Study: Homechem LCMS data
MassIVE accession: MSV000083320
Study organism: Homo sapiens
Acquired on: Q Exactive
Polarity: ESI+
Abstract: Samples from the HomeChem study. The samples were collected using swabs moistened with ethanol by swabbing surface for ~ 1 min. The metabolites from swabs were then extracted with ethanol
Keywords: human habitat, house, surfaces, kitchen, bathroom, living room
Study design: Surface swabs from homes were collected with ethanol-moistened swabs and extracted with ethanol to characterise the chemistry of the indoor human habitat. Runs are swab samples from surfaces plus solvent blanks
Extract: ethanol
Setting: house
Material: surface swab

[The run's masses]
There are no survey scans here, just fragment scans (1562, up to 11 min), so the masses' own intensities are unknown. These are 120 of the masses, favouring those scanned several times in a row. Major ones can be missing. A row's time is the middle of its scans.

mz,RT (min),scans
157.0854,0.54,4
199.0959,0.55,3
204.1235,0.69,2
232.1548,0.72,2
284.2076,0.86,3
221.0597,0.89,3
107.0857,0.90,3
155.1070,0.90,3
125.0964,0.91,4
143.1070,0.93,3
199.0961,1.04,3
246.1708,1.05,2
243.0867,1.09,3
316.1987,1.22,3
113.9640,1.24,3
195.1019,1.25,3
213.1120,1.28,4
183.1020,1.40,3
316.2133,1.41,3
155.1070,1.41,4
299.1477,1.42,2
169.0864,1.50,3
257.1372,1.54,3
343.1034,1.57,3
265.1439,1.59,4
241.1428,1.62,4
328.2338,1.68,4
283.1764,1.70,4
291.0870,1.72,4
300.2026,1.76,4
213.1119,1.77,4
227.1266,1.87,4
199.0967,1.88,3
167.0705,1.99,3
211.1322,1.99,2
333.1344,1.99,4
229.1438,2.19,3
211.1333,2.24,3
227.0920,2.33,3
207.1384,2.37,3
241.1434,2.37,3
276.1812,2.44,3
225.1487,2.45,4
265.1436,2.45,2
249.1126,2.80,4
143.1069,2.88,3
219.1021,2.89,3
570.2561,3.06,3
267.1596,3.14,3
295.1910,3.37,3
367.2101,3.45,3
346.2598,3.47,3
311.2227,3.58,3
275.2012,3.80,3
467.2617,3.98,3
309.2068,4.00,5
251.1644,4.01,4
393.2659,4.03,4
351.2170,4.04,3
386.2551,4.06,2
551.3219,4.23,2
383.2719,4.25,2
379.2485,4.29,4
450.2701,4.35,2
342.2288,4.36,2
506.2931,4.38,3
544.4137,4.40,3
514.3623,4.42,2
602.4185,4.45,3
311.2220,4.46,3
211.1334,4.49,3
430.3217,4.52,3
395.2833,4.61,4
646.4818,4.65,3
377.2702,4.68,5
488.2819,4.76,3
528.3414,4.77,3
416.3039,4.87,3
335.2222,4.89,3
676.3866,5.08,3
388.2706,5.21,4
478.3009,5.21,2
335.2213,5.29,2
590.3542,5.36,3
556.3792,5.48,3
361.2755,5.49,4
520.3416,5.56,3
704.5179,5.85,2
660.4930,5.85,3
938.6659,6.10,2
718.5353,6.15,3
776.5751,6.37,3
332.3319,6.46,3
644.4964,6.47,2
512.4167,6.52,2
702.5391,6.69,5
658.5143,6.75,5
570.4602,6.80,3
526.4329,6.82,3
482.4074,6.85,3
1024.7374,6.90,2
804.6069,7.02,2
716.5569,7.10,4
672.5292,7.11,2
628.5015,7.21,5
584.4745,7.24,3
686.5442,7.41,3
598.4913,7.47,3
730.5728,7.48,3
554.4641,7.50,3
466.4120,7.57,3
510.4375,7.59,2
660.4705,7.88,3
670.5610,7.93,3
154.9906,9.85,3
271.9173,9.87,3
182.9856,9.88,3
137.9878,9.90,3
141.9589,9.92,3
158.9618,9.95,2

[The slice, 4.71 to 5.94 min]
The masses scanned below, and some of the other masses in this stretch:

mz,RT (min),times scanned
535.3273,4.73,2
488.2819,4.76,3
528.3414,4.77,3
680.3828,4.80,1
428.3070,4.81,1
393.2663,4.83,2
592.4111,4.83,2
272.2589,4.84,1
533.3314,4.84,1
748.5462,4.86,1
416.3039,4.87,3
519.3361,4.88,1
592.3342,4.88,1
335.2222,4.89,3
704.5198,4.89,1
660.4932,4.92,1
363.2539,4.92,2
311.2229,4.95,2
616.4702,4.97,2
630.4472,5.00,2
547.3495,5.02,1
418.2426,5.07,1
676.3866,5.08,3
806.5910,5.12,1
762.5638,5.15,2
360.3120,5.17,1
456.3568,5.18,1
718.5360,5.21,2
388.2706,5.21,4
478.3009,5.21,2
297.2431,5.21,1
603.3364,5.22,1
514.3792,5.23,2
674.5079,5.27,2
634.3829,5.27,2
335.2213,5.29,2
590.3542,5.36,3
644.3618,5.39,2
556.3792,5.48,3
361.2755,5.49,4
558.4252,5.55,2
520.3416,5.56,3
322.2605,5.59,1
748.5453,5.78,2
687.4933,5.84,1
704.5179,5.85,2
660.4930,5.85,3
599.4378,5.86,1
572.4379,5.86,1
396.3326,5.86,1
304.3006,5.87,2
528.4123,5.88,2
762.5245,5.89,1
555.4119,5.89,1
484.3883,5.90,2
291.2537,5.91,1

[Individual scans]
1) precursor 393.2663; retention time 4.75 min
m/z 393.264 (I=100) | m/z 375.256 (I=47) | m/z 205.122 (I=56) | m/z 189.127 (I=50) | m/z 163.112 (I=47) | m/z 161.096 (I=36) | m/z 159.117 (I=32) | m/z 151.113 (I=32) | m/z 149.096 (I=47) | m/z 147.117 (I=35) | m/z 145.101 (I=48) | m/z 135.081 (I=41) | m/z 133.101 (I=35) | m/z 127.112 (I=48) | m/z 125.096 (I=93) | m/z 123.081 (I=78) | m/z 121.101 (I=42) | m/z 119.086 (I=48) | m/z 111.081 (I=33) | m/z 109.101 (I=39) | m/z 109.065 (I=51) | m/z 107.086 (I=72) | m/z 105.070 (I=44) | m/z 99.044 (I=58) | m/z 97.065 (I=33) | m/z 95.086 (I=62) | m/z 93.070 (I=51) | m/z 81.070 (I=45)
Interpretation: Ion formula probably C23H37O5+.
Peaks:
- 81.070: C6H9+
- 93.070: C7H9+
- 95.086: C7H11+
- 97.065: C6H9O+
- 99.044: C5H7O2+
- 105.070: C8H9+
- 107.086: C8H11+
- 109.065: C7H9O+
- 109.101: C8H13+
- 111.081: C7H11O+
- 119.086: C9H11+
- 121.101: C9H13+
- 123.081: C8H11O+
- 125.096: C8H13O+
- 127.112: C8H15O+
- 133.101: C10H13+
- 135.081: C9H11O+
- 145.101: C11H13+
- 147.117: C11H15+
- 149.096: C10H13O+
- 151.113: C10H15O+
- 159.117: C12H15+
- 161.096: C11H13O+
- 163.112: C11H15O+
- 189.127: C13H17O+
- 205.122: C13H17O2+ loss of C10H20O3
- 393.264: precursor

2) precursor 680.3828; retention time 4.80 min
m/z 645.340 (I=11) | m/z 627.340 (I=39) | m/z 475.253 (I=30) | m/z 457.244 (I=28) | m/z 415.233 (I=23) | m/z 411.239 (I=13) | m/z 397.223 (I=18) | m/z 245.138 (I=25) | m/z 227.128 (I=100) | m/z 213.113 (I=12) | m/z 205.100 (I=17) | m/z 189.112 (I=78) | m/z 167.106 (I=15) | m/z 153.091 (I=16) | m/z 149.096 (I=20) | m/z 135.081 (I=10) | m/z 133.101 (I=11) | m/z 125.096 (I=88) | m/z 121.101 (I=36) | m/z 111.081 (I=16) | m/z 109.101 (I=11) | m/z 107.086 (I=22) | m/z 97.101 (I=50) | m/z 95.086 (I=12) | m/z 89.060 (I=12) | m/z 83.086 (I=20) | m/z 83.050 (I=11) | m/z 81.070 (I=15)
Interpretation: Ion formula probably C32H58NO14+.
Peaks:
- 81.070: C6H9+
- 83.050: C5H7O+
- 83.086: C6H11+
- 89.060: C4H9O2+
- 95.086: C7H11+
- 97.101: C7H13+
- 107.086: C8H11+
- 109.101: C8H13+
- 111.081: C7H11O+
- 121.101: C9H13+
- 125.096: C8H13O+
- 133.101: C10H13+
- 135.081: C9H11O+
- 149.096: C10H13O+
- 153.091: C9H13O2+
- 167.106: C10H15O2+
- 189.112: C9H17O4+
- 213.113: C11H17O4+
- 227.128: C12H19O4+
- 245.138: C12H21O5+
- 397.223: C21H33O7+
- 411.239: C22H35O7+
- 415.233: C21H35O8+
- 457.244: C23H37O9+
- 475.253: C23H39O10+
- 627.340: C32H51O12+ loss of 2 H2O + NH3

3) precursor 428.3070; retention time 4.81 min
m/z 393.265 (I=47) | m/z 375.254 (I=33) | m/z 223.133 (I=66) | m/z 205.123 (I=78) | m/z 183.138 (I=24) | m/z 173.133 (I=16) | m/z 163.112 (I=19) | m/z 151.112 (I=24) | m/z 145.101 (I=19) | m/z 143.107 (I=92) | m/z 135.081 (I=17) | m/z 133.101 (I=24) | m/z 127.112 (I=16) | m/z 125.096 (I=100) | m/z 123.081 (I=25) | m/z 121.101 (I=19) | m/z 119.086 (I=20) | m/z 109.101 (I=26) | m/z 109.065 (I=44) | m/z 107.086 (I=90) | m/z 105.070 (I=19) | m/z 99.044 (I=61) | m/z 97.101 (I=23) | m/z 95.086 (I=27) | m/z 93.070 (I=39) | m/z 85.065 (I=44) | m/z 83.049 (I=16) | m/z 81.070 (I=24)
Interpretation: Fragments with one fitting formula: 173.133 C13H17+, 163.112 C11H15O+, 151.112 C10H15O+, 145.101 C11H13+, 143.107 C8H15O2+, 135.081 C9H11O+, 133.101 C10H13+, 127.112 C8H15O+, 125.096 C8H13O+, 123.081 C8H11O+, 121.101 C9H13+, 119.086 C9H11+, 109.101 C8H13+, 109.065 C7H9O+, 107.086 C8H11+, 105.070 C8H9+, 99.044 C5H7O2+, 97.101 C7H13+, 95.086 C7H11+, 93.070 C7H9+, 85.065 C5H9O+, 83.049 C5H7O+, 81.070 C6H9+.

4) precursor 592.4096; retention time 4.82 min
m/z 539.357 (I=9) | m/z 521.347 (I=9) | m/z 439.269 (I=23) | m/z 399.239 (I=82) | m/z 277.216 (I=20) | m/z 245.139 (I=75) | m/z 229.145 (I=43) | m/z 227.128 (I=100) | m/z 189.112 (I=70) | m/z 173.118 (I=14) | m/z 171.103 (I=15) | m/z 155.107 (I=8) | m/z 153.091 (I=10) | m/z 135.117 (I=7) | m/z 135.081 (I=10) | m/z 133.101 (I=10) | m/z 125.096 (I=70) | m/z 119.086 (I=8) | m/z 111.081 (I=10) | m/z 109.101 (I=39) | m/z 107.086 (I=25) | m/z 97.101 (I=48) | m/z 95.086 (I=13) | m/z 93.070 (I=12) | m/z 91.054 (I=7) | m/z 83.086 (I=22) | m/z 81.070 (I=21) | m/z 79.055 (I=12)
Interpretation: Fragments with one fitting formula: 173.118 C9H17O3+, 155.107 C9H15O2+, 135.117 C10H15+, 135.081 C9H11O+, 133.101 C10H13+, 125.096 C8H13O+, 119.086 C9H11+, 111.081 C7H11O+, 109.101 C8H13+, 107.086 C8H11+, 97.101 C7H13+, 95.086 C7H11+, 93.070 C7H9+, 91.054 C7H7+, 83.086 C6H11+, 81.070 C6H9+, 79.055 C6H7+. Candidate ion formulas, none certain: C34H55N3NaO4+, score 0.08.

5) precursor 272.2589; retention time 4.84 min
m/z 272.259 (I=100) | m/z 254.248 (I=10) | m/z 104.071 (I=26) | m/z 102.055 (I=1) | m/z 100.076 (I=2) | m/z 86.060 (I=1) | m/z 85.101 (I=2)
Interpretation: [M+H]+ of C16H33NO2; probably 2-(Dodecyldimethylammonio)acetate, CCCCCCCCCCCC[N+](C)(C)CC(=O)[O-] or a near isomer. Likely class: Carboxylic acids and derivatives.
Peaks:
- 85.101: C6H13+ loss of C10H21NO2
- 100.076: C5H10NO+ loss of C11H24O
- 104.071: C4H10NO2+ loss of C12H24
- 254.248: C16H32NO+ loss of H2O
- 272.259: precursor

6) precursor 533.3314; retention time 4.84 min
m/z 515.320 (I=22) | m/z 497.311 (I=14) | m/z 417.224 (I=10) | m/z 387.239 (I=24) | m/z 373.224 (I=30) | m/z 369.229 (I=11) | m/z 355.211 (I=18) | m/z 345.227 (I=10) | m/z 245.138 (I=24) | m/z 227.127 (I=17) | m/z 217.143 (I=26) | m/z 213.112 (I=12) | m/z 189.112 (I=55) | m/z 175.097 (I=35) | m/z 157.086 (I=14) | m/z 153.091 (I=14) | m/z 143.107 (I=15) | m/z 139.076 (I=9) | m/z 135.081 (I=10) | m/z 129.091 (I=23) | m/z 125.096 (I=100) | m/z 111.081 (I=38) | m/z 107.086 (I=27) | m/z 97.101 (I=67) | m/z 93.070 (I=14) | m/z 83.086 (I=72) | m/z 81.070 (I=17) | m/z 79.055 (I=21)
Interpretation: Ion formula probably C27H49O10+.
Peaks:
- 79.055: C6H7+
- 81.070: C6H9+
- 83.086: C6H11+
- 93.070: C7H9+
- 97.101: C7H13+
- 107.086: C8H11+
- 111.081: C7H11O+
- 125.096: C8H13O+
- 129.091: C7H13O2+
- 135.081: C9H11O+
- 139.076: C8H11O2+
- 143.107: C8H15O2+
- 153.091: C9H13O2+
- 157.086: C8H13O3+
- 175.097: C8H15O4+
- 189.112: C9H17O4+
- 213.112: C11H17O4+
- 217.143: C11H21O4+
- 227.127: C12H19O4+
- 245.138: C12H21O5+
- 345.227: C18H33O6+ loss of C9H16O4
- 355.211: C19H31O6+ loss of C8H18O4
- 369.229: C20H33O6+ loss of C7H16O4
- 373.224: C19H33O7+ loss of C8H16O3
- 387.239: C20H35O7+ loss of C7H14O3
- 497.311: C27H45O8+ loss of 2 H2O

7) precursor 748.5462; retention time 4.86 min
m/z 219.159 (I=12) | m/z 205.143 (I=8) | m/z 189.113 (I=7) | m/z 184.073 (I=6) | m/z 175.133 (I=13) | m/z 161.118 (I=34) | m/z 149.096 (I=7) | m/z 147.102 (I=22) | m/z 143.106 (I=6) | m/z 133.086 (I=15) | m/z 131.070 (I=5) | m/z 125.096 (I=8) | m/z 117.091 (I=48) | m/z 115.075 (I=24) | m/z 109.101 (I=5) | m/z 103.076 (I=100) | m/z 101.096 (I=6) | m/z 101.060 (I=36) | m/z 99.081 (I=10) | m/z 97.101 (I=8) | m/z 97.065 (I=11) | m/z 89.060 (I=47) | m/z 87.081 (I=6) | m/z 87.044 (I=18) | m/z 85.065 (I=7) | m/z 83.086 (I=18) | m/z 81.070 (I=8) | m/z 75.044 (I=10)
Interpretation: C36H78NO14+; most likely C36H74O14 as [M+NH4]+. No structure assigned. This scan alone may not settle the call.
Peaks:
- 75.044: C3H7O2+
- 81.070: C6H9+
- 83.086: C6H11+
- 85.065: C5H9O+
- 87.044: C4H7O2+
- 87.081: C5H11O+
- 89.060: C4H9O2+
- 97.065: C6H9O+
- 97.101: C7H13+
- 99.081: C6H11O+
- 101.060: C5H9O2+
- 101.096: C6H13O+
- 103.076: C5H11O2+
- 109.101: C8H13+
- 115.075: C6H11O2+
- 117.091: C6H13O2+
- 125.096: C8H13O+
- 131.070: C6H11O3+
- 133.086: C6H13O3+
- 143.106: C8H15O2+
- 147.102: C7H15O3+
- 149.096: C10H13O+
- 161.118: C8H17O3+
- 175.133: C9H19O3+
- 189.113: C9H17O4+
- 205.143: C10H21O4+
- 219.159: C11H23O4+

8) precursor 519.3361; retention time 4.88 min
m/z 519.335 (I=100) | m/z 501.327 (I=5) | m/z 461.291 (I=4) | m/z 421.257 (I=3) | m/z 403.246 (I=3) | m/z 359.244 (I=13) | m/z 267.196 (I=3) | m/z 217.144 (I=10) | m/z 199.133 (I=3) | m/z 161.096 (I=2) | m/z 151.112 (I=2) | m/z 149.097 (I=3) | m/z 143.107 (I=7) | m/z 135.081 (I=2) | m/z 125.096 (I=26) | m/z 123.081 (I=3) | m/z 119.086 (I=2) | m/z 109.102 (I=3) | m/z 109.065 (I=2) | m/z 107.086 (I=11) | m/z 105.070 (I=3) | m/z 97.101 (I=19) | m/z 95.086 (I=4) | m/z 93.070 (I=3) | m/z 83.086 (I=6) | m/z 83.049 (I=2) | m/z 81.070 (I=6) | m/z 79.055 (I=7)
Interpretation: Fragments with one fitting formula: 151.112 C10H15O+, 149.097 C10H13O+, 143.107 C8H15O2+, 135.081 C9H11O+, 125.096 C8H13O+, 123.081 C8H11O+, 119.086 C9H11+, 109.102 C8H13+, 109.065 C7H9O+, 107.086 C8H11+, 105.070 C8H9+, 97.101 C7H13+, 95.086 C7H11+, 93.070 C7H9+, 83.086 C6H11+, 83.049 C5H7O+, 81.070 C6H9+, 79.055 C6H7+. Candidate ion formulas, none certain: C27H51O7S+, score 0.46.

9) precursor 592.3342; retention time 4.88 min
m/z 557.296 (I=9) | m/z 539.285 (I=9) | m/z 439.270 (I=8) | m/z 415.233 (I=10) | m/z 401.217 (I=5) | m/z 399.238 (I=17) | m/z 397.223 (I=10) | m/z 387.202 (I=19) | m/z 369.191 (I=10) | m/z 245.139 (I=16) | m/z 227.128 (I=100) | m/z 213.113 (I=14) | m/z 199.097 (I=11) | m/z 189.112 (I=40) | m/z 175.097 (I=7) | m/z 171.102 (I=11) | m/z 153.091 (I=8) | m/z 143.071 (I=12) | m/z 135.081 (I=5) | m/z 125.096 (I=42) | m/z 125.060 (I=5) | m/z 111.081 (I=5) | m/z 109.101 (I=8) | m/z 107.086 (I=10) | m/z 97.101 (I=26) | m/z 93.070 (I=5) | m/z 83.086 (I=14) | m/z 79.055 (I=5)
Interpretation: Ion formula probably C28H50NO12+.
Peaks:
- 79.055: C6H7+
- 83.086: C6H11+
- 93.070: C7H9+
- 97.101: C7H13+
- 107.086: C8H11+
- 109.101: C8H13+
- 111.081: C7H11O+
- 125.060: C7H9O2+
- 125.096: C8H13O+
- 135.081: C9H11O+
- 143.071: C7H11O3+
- 153.091: C9H13O2+
- 171.102: C9H15O3+
- 175.097: C8H15O4+
- 189.112: C9H17O4+
- 199.097: C10H15O4+
- 213.113: C11H17O4+
- 227.128: C12H19O4+
- 245.139: C12H21O5+
- 369.191: C19H29O7+
- 387.202: C19H31O8+
- 397.223: C21H33O7+ loss of C7H17NO5
- 399.238: C21H35O7+ loss of C7H15NO5
- 401.217: C20H33O8+ loss of C8H17NO4
- 415.233: C21H35O8+ loss of C7H15NO4
- 439.270: C24H39O7+ loss of C4H11NO5
- 539.285: C28H43O10+ loss of 2 H2O + NH3
- 557.296: C28H45O11+ loss of H2O + NH3

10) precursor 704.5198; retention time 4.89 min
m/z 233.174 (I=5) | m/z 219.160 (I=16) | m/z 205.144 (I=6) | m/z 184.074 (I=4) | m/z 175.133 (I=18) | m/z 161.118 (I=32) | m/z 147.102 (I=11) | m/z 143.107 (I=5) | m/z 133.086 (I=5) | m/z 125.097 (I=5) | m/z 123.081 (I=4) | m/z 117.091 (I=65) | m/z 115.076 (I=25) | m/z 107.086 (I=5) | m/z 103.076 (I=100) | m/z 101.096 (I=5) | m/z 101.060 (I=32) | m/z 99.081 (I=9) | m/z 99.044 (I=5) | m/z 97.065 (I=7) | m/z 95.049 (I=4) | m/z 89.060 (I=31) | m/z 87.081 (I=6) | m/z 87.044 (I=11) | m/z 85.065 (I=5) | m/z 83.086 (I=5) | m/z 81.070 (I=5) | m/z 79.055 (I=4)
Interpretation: C34H74NO13+; most likely C34H70O13 as [M+NH4]+. No structure assigned. Likely class: Organooxygen compounds.
Peaks:
- 79.055: C6H7+
- 81.070: C6H9+
- 83.086: C6H11+
- 85.065: C5H9O+
- 87.044: C4H7O2+
- 87.081: C5H11O+
- 89.060: C4H9O2+
- 95.049: C6H7O+
- 97.065: C6H9O+
- 99.044: C5H7O2+
- 99.081: C6H11O+
- 101.060: C5H9O2+
- 101.096: C6H13O+
- 103.076: C5H11O2+
- 107.086: C8H11+
- 115.076: C6H11O2+
- 117.091: C6H13O2+
- 123.081: C8H11O+
- 125.097: C8H13O+
- 133.086: C6H13O3+
- 143.107: C8H15O2+
- 147.102: C7H15O3+
- 161.118: C8H17O3+
- 175.133: C9H19O3+
- 205.144: C10H21O4+
- 219.160: C11H23O4+
- 233.174: C12H25O4+

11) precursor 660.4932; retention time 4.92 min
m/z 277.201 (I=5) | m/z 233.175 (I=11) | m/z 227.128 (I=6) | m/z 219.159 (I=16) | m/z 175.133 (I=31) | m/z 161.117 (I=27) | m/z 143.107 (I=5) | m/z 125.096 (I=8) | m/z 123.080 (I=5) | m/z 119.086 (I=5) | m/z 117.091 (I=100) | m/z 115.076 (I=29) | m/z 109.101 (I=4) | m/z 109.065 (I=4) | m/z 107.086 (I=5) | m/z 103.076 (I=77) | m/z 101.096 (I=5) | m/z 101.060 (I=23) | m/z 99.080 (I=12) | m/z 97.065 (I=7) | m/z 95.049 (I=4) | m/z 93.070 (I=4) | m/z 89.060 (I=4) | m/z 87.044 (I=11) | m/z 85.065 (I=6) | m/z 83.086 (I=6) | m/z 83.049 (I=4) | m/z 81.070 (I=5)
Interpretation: C32H70NO12+; most likely C32H66O12 as [M+NH4]+. No structure assigned.
Peaks:
- 81.070: C6H9+
- 83.049: C5H7O+
- 83.086: C6H11+
- 85.065: C5H9O+
- 87.044: C4H7O2+
- 89.060: C4H9O2+
- 93.070: C7H9+
- 95.049: C6H7O+
- 97.065: C6H9O+
- 99.080: C6H11O+
- 101.060: C5H9O2+
- 101.096: C6H13O+
- 103.076: C5H11O2+
- 107.086: C8H11+
- 109.065: C7H9O+
- 109.101: C8H13+
- 115.076: C6H11O2+
- 117.091: C6H13O2+
- 119.086: C9H11+
- 123.080: C8H11O+
- 125.096: C8H13O+
- 143.107: C8H15O2+
- 161.117: C8H17O3+
- 175.133: C9H19O3+
- 219.159: C11H23O4+
- 227.128: C12H19O4+
- 233.175: C12H25O4+
- 277.201: C14H29O5+
Structure candidates for C32H66O12 [M+NH4]+, most likely first:
- CC(O)COC(C)COC(C)COC(C)COC(C)COC(C)COC(C)COC(C)COC(C)COC(C)COCCO (in silico), p=0.08
- CC(CO)OCC(C)OCC(C)OCC(C)OCC(C)OCC(C)OCC(C)OCC(C)OCC(C)OCC(C)OCCO (in silico), p=0.06
- CCOCC(O)COC(C)COC(C)COC(C)COC(C)COC(C)COC(C)COC(C)COC(C)COC(C)CO, p=0.04
- not listed, p=0.82

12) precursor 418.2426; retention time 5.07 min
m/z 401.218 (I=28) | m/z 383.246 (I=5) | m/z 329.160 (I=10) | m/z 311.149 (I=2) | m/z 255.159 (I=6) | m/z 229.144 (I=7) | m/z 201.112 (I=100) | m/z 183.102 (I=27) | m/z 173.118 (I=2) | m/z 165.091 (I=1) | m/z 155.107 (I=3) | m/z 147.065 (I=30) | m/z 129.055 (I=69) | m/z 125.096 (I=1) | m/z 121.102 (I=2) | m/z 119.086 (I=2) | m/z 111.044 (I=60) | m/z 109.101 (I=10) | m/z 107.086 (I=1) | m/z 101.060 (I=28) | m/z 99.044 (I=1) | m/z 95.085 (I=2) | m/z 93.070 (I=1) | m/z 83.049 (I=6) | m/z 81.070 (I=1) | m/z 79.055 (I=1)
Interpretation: Composition C20H36NO8+; not identified further.
Peaks:
- 83.049: C5H7O+
- 101.060: C5H9O2+
- 109.101: C8H13+
- 111.044: C6H7O2+
- 129.055: C6H9O3+
- 147.065: C6H11O4+
- 183.102: C10H15O3+
- 201.112: C10H17O4+
- 229.144: C12H21O4+ loss of C8H15NO4
- 255.159: C14H23O4+ loss of C6H13NO4
- 329.160: C16H25O7+ loss of C4H11NO
- 401.218: C20H33O8+ loss of NH3

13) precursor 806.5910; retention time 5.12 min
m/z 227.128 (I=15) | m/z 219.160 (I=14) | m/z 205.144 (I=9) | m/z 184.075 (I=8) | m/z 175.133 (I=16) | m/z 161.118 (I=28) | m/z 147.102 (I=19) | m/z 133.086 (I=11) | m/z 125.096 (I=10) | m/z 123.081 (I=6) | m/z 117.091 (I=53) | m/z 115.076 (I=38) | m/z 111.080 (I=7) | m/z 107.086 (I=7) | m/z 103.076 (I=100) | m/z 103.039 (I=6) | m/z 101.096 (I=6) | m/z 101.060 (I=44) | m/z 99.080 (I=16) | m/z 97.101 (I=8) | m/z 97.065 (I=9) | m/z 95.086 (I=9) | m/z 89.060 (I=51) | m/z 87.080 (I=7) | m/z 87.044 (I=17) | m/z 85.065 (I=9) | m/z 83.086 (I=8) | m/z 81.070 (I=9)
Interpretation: Fragments with one fitting formula: 161.118 C8H17O3+, 147.102 C7H15O3+, 133.086 C6H13O3+, 125.096 C8H13O+, 123.081 C8H11O+, 117.091 C6H13O2+, 115.076 C6H11O2+, 111.080 C7H11O+, 107.086 C8H11+, 103.076 C5H11O2+, 103.039 C4H7O3+, 101.096 C6H13O+, 101.060 C5H9O2+, 99.080 C6H11O+, 97.101 C7H13+, 97.065 C6H9O+, 95.086 C7H11+, 89.060 C4H9O2+, 87.080 C5H11O+, 87.044 C4H7O2+, 85.065 C5H9O+, 83.086 C6H11+, 81.070 C6H9+. Commonly read as 89.060 (polyethylene glycol unit), though other structures fit.

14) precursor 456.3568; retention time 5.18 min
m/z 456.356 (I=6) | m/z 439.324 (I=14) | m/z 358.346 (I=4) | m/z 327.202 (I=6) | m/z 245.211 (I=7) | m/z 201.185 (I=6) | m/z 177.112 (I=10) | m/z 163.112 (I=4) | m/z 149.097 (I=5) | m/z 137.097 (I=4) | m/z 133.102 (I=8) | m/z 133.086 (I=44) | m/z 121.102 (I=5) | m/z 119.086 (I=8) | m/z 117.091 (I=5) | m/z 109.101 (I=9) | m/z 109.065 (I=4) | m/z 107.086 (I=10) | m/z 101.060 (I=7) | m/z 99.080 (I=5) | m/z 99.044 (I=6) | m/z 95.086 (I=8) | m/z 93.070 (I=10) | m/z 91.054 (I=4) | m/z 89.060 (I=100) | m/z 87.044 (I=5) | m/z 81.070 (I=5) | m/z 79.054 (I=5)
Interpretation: Fragments with one fitting formula: 133.102 C10H13+, 133.086 C6H13O3+, 119.086 C9H11+, 109.101 C8H13+, 107.086 C8H11+, 101.060 C5H9O2+, 99.044 C5H7O2+, 95.086 C7H11+, 93.070 C7H9+, 89.060 C4H9O2+, 81.070 C6H9+. Commonly read as 133.086 (polyethylene glycol unit), 89.060 (polyethylene glycol unit), though other structures fit.

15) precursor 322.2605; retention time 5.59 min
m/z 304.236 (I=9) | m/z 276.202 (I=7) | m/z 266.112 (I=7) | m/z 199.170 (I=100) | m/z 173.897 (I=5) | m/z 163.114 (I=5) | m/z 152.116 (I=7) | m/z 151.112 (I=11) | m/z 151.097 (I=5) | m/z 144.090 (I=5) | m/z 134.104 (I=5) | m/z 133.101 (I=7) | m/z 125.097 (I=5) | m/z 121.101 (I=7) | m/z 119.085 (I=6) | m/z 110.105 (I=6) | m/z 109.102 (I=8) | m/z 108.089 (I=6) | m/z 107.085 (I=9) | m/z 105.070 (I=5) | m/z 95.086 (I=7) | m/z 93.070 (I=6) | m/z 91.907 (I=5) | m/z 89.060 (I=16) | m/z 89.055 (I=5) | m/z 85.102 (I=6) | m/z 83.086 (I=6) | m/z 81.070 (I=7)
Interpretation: Fragments with one fitting formula: 121.101 C9H13+, 119.085 C9H11+, 109.102 C8H13+, 95.086 C7H11+, 93.070 C7H9+, 89.060 C4H9O2+, 85.102 C6H13+, 83.086 C6H11+, 81.070 C6H9+. Commonly read as 89.060 (polyethylene glycol unit), though other structures fit. Candidate ion formulas, none certain: C16H36NO5+, score 0.15.

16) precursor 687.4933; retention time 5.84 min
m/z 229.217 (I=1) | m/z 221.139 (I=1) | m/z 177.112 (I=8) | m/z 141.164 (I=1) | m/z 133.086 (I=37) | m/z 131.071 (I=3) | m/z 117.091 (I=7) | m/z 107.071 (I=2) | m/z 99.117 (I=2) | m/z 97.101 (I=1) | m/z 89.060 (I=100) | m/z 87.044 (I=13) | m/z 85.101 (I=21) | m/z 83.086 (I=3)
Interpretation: Tentatively CCCCCCCCCCOCCOCCOCCOCCOCCOCCOCCOCCOCCOCCOCCOCCO or a related isomer (C34H70O13, [M+H]+).
Peaks:
- 85.101: C6H13+
- 87.044: C4H7O2+
- 89.060: C4H9O2+
- 117.091: C6H13O2+
- 133.086: C6H13O3+
- 177.112: C8H17O4+

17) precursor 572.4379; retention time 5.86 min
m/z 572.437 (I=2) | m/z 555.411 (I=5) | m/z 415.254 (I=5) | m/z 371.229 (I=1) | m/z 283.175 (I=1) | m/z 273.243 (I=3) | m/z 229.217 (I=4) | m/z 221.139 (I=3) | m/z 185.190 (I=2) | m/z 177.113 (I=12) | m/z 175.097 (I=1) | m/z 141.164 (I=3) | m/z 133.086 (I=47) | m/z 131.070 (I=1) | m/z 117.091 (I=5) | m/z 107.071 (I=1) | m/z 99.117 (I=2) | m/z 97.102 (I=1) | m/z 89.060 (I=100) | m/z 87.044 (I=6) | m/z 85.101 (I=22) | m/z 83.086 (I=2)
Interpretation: Tentatively CCCCCCCCCCOCCOCCOCCOCCOCCOCCOCCOCCOCCO or a related isomer (C28H58O10, [M+NH4]+). Likely class: Organooxygen compounds.
Peaks:
- 85.101: C6H13+
- 87.044: C4H7O2+
- 89.060: C4H9O2+
- 117.091: C6H13O2+
- 133.086: C6H13O3+
- 177.113: C8H17O4+
- 415.254: C18H39O10+ loss of C10H23N
- 555.411: C28H59O10+ loss of NH3
- 572.437: precursor

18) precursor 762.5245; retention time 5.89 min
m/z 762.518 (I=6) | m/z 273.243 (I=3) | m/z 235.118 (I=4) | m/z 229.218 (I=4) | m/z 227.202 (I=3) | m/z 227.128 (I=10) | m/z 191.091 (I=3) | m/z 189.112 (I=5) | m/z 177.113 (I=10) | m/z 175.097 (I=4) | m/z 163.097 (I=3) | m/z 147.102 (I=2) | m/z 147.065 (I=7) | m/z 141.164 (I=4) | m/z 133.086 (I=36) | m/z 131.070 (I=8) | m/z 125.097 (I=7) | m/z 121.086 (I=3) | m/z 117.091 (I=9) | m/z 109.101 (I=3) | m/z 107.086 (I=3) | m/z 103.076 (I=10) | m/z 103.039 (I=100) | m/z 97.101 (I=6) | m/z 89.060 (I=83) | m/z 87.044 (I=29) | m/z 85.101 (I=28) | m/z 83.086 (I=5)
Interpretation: Tentatively CCCCCCCCCCOCCOCCOCCOCCOCCOCCOCCOCCOCCOCCOCCOCCOCC(=O)O or a related isomer (C36H72O15, [M+NH4]+). Likely class: Carboxylic acids and derivatives.
Peaks:
- 83.086: C6H11+
- 85.101: C6H13+
- 87.044: C4H7O2+
- 89.060: C4H9O2+
- 97.101: C7H13+
- 103.039: C4H7O3+
- 103.076: C5H11O2+
- 117.091: C6H13O2+
- 125.097: C8H13O+
- 131.070: C6H11O3+
- 133.086: C6H13O3+
- 147.065: C6H11O4+
- 177.113: C8H17O4+
- 189.112: C9H17O4+
- 227.128: C12H19O4+
- 762.518: precursor

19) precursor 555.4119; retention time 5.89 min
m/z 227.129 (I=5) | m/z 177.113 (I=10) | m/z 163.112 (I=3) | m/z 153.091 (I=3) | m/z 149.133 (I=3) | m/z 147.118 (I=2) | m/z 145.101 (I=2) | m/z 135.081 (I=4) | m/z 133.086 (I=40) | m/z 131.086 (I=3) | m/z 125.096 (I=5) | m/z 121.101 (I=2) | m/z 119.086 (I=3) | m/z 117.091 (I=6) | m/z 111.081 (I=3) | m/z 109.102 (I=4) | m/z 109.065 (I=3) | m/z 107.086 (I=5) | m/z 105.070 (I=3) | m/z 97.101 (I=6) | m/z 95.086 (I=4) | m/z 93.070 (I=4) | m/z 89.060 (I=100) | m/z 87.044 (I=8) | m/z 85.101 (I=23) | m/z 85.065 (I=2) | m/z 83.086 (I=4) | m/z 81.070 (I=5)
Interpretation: Elutes with scan 17, and the two masses fit one molecule, C28H58O10, as [M+NH4]+ there and [M+H]+ here. That would make the ion C28H59O10+.
Peaks:
- 81.070: C6H9+
- 85.101: C6H13+
- 87.044: C4H7O2+
- 89.060: C4H9O2+
- 93.070: C7H9+
- 97.101: C7H13+
- 107.086: C8H11+
- 117.091: C6H13O2+
- 125.096: C8H13O+
- 133.086: C6H13O3+
- 177.113: C8H17O4+
- 227.129: C12H19O4+

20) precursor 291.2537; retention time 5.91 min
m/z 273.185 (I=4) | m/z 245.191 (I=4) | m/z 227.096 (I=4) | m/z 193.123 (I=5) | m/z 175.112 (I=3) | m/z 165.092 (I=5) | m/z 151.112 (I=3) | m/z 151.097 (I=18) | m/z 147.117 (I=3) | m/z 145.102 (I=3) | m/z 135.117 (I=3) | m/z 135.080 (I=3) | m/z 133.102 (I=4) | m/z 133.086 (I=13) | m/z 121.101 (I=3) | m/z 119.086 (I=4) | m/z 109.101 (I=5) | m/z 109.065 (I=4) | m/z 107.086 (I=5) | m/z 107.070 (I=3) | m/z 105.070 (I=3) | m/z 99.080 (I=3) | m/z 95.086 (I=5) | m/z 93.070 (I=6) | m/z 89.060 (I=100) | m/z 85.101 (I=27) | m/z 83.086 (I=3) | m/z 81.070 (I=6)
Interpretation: C16H35O4+; most likely C16H34O4 as [M+H]+. No structure assigned. Likely class: Organooxygen compounds.
Peaks:
- 81.070: C6H9+
- 85.101: C6H13+
- 93.070: C7H9+
- 95.086: C7H11+
- 107.086: C8H11+
- 109.101: C8H13+
- 119.086: C9H11+
- 151.097: C6H15O4+ loss of C10H20

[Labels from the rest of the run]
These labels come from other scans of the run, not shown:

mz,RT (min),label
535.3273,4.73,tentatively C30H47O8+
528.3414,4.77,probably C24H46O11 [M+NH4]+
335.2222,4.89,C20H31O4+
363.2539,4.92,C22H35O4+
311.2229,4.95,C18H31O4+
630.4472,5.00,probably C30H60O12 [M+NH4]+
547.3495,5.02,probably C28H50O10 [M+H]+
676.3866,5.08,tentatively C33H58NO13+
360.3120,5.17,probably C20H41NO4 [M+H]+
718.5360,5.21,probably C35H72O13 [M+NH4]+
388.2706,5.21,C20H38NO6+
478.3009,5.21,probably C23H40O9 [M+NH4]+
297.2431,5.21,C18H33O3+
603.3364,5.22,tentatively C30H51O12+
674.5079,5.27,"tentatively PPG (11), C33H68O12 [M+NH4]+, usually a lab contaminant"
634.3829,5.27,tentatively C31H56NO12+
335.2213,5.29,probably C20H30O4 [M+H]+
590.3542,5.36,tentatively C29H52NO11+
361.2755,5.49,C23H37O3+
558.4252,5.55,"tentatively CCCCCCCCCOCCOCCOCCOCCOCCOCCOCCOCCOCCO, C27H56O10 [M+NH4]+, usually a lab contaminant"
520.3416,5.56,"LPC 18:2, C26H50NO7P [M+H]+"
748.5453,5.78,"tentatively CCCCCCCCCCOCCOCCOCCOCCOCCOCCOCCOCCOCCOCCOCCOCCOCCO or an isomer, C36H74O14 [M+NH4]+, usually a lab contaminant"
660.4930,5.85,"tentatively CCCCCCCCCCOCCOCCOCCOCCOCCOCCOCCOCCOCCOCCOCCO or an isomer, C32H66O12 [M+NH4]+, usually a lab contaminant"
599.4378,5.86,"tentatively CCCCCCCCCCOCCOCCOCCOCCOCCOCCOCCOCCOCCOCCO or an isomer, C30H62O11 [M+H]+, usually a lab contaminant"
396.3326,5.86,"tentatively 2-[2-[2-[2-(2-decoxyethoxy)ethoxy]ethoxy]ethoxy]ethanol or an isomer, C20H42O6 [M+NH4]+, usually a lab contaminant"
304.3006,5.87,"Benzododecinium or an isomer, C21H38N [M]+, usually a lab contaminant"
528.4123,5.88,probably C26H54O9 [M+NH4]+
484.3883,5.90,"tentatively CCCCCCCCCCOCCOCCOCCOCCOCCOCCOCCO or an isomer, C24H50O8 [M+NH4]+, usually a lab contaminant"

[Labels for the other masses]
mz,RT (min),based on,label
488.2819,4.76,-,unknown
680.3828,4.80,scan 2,tentatively C32H58NO14+
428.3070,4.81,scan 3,unknown
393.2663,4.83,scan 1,tentatively C23H37O5+
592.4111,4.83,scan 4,unknown
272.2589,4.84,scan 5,"likely 2-(Dodecyldimethylammonio)acetate or an isomer, C16H33NO2 [M+H]+, usually a lab contaminant"
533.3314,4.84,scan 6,tentatively C27H49O10+
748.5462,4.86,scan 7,probably C36H74O14 [M+NH4]+
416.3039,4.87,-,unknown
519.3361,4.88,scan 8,unknown
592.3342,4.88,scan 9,tentatively C28H50NO12+
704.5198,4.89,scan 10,probably C34H70O13 [M+NH4]+
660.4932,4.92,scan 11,probably C32H66O12 [M+NH4]+
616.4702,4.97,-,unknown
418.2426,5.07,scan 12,C20H36NO8+
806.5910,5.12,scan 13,unknown
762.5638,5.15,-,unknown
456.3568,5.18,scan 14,unknown
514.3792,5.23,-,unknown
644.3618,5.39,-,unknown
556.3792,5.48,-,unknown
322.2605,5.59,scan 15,unknown
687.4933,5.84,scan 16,"tentatively CCCCCCCCCCOCCOCCOCCOCCOCCOCCOCCOCCOCCOCCOCCOCCO or an isomer, C34H70O13 [M+H]+, usually a lab contaminant"
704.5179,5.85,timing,"probably [M+NH4]+ of the molecule that gives 687.4933 (C34H70O13), usually a lab contaminant"
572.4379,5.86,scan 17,"tentatively CCCCCCCCCCOCCOCCOCCOCCOCCOCCOCCOCCOCCO or an isomer, C28H58O10 [M+NH4]+, usually a lab contaminant"
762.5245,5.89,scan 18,"tentatively CCCCCCCCCCOCCOCCOCCOCCOCCOCCOCCOCCOCCOCCOCCOCCOCC(=O)O or an isomer, C36H72O15 [M+NH4]+, usually a lab contaminant"
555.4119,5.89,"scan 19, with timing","probably [M+H]+ of the molecule that gives 572.4379 (tentatively CCCCCCCCCCOCCOCCOCCOCCOCCOCCOCCOCCOCCO or an isomer), usually a lab contaminant"
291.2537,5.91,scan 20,probably C16H34O4 [M+H]+

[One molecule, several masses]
- At 5.84 min, 2 masses probably come from one molecule, tentatively CCCCCCCCCCOCCOCCOCCOCCOCCOCCOCCOCCOCCOCCOCCOCCO or an isomer (C34H70O13), usually a lab contaminant: 687.4933 [M+H]+ and 704.5179 [M+NH4]+.
- At 5.86 min, 2 masses probably come from one molecule, tentatively CCCCCCCCCCOCCOCCOCCOCCOCCOCCOCCOCCOCCO or an isomer (C28H58O10), usually a lab contaminant: 572.4379 [M+NH4]+ and 555.4119 [M+H]+.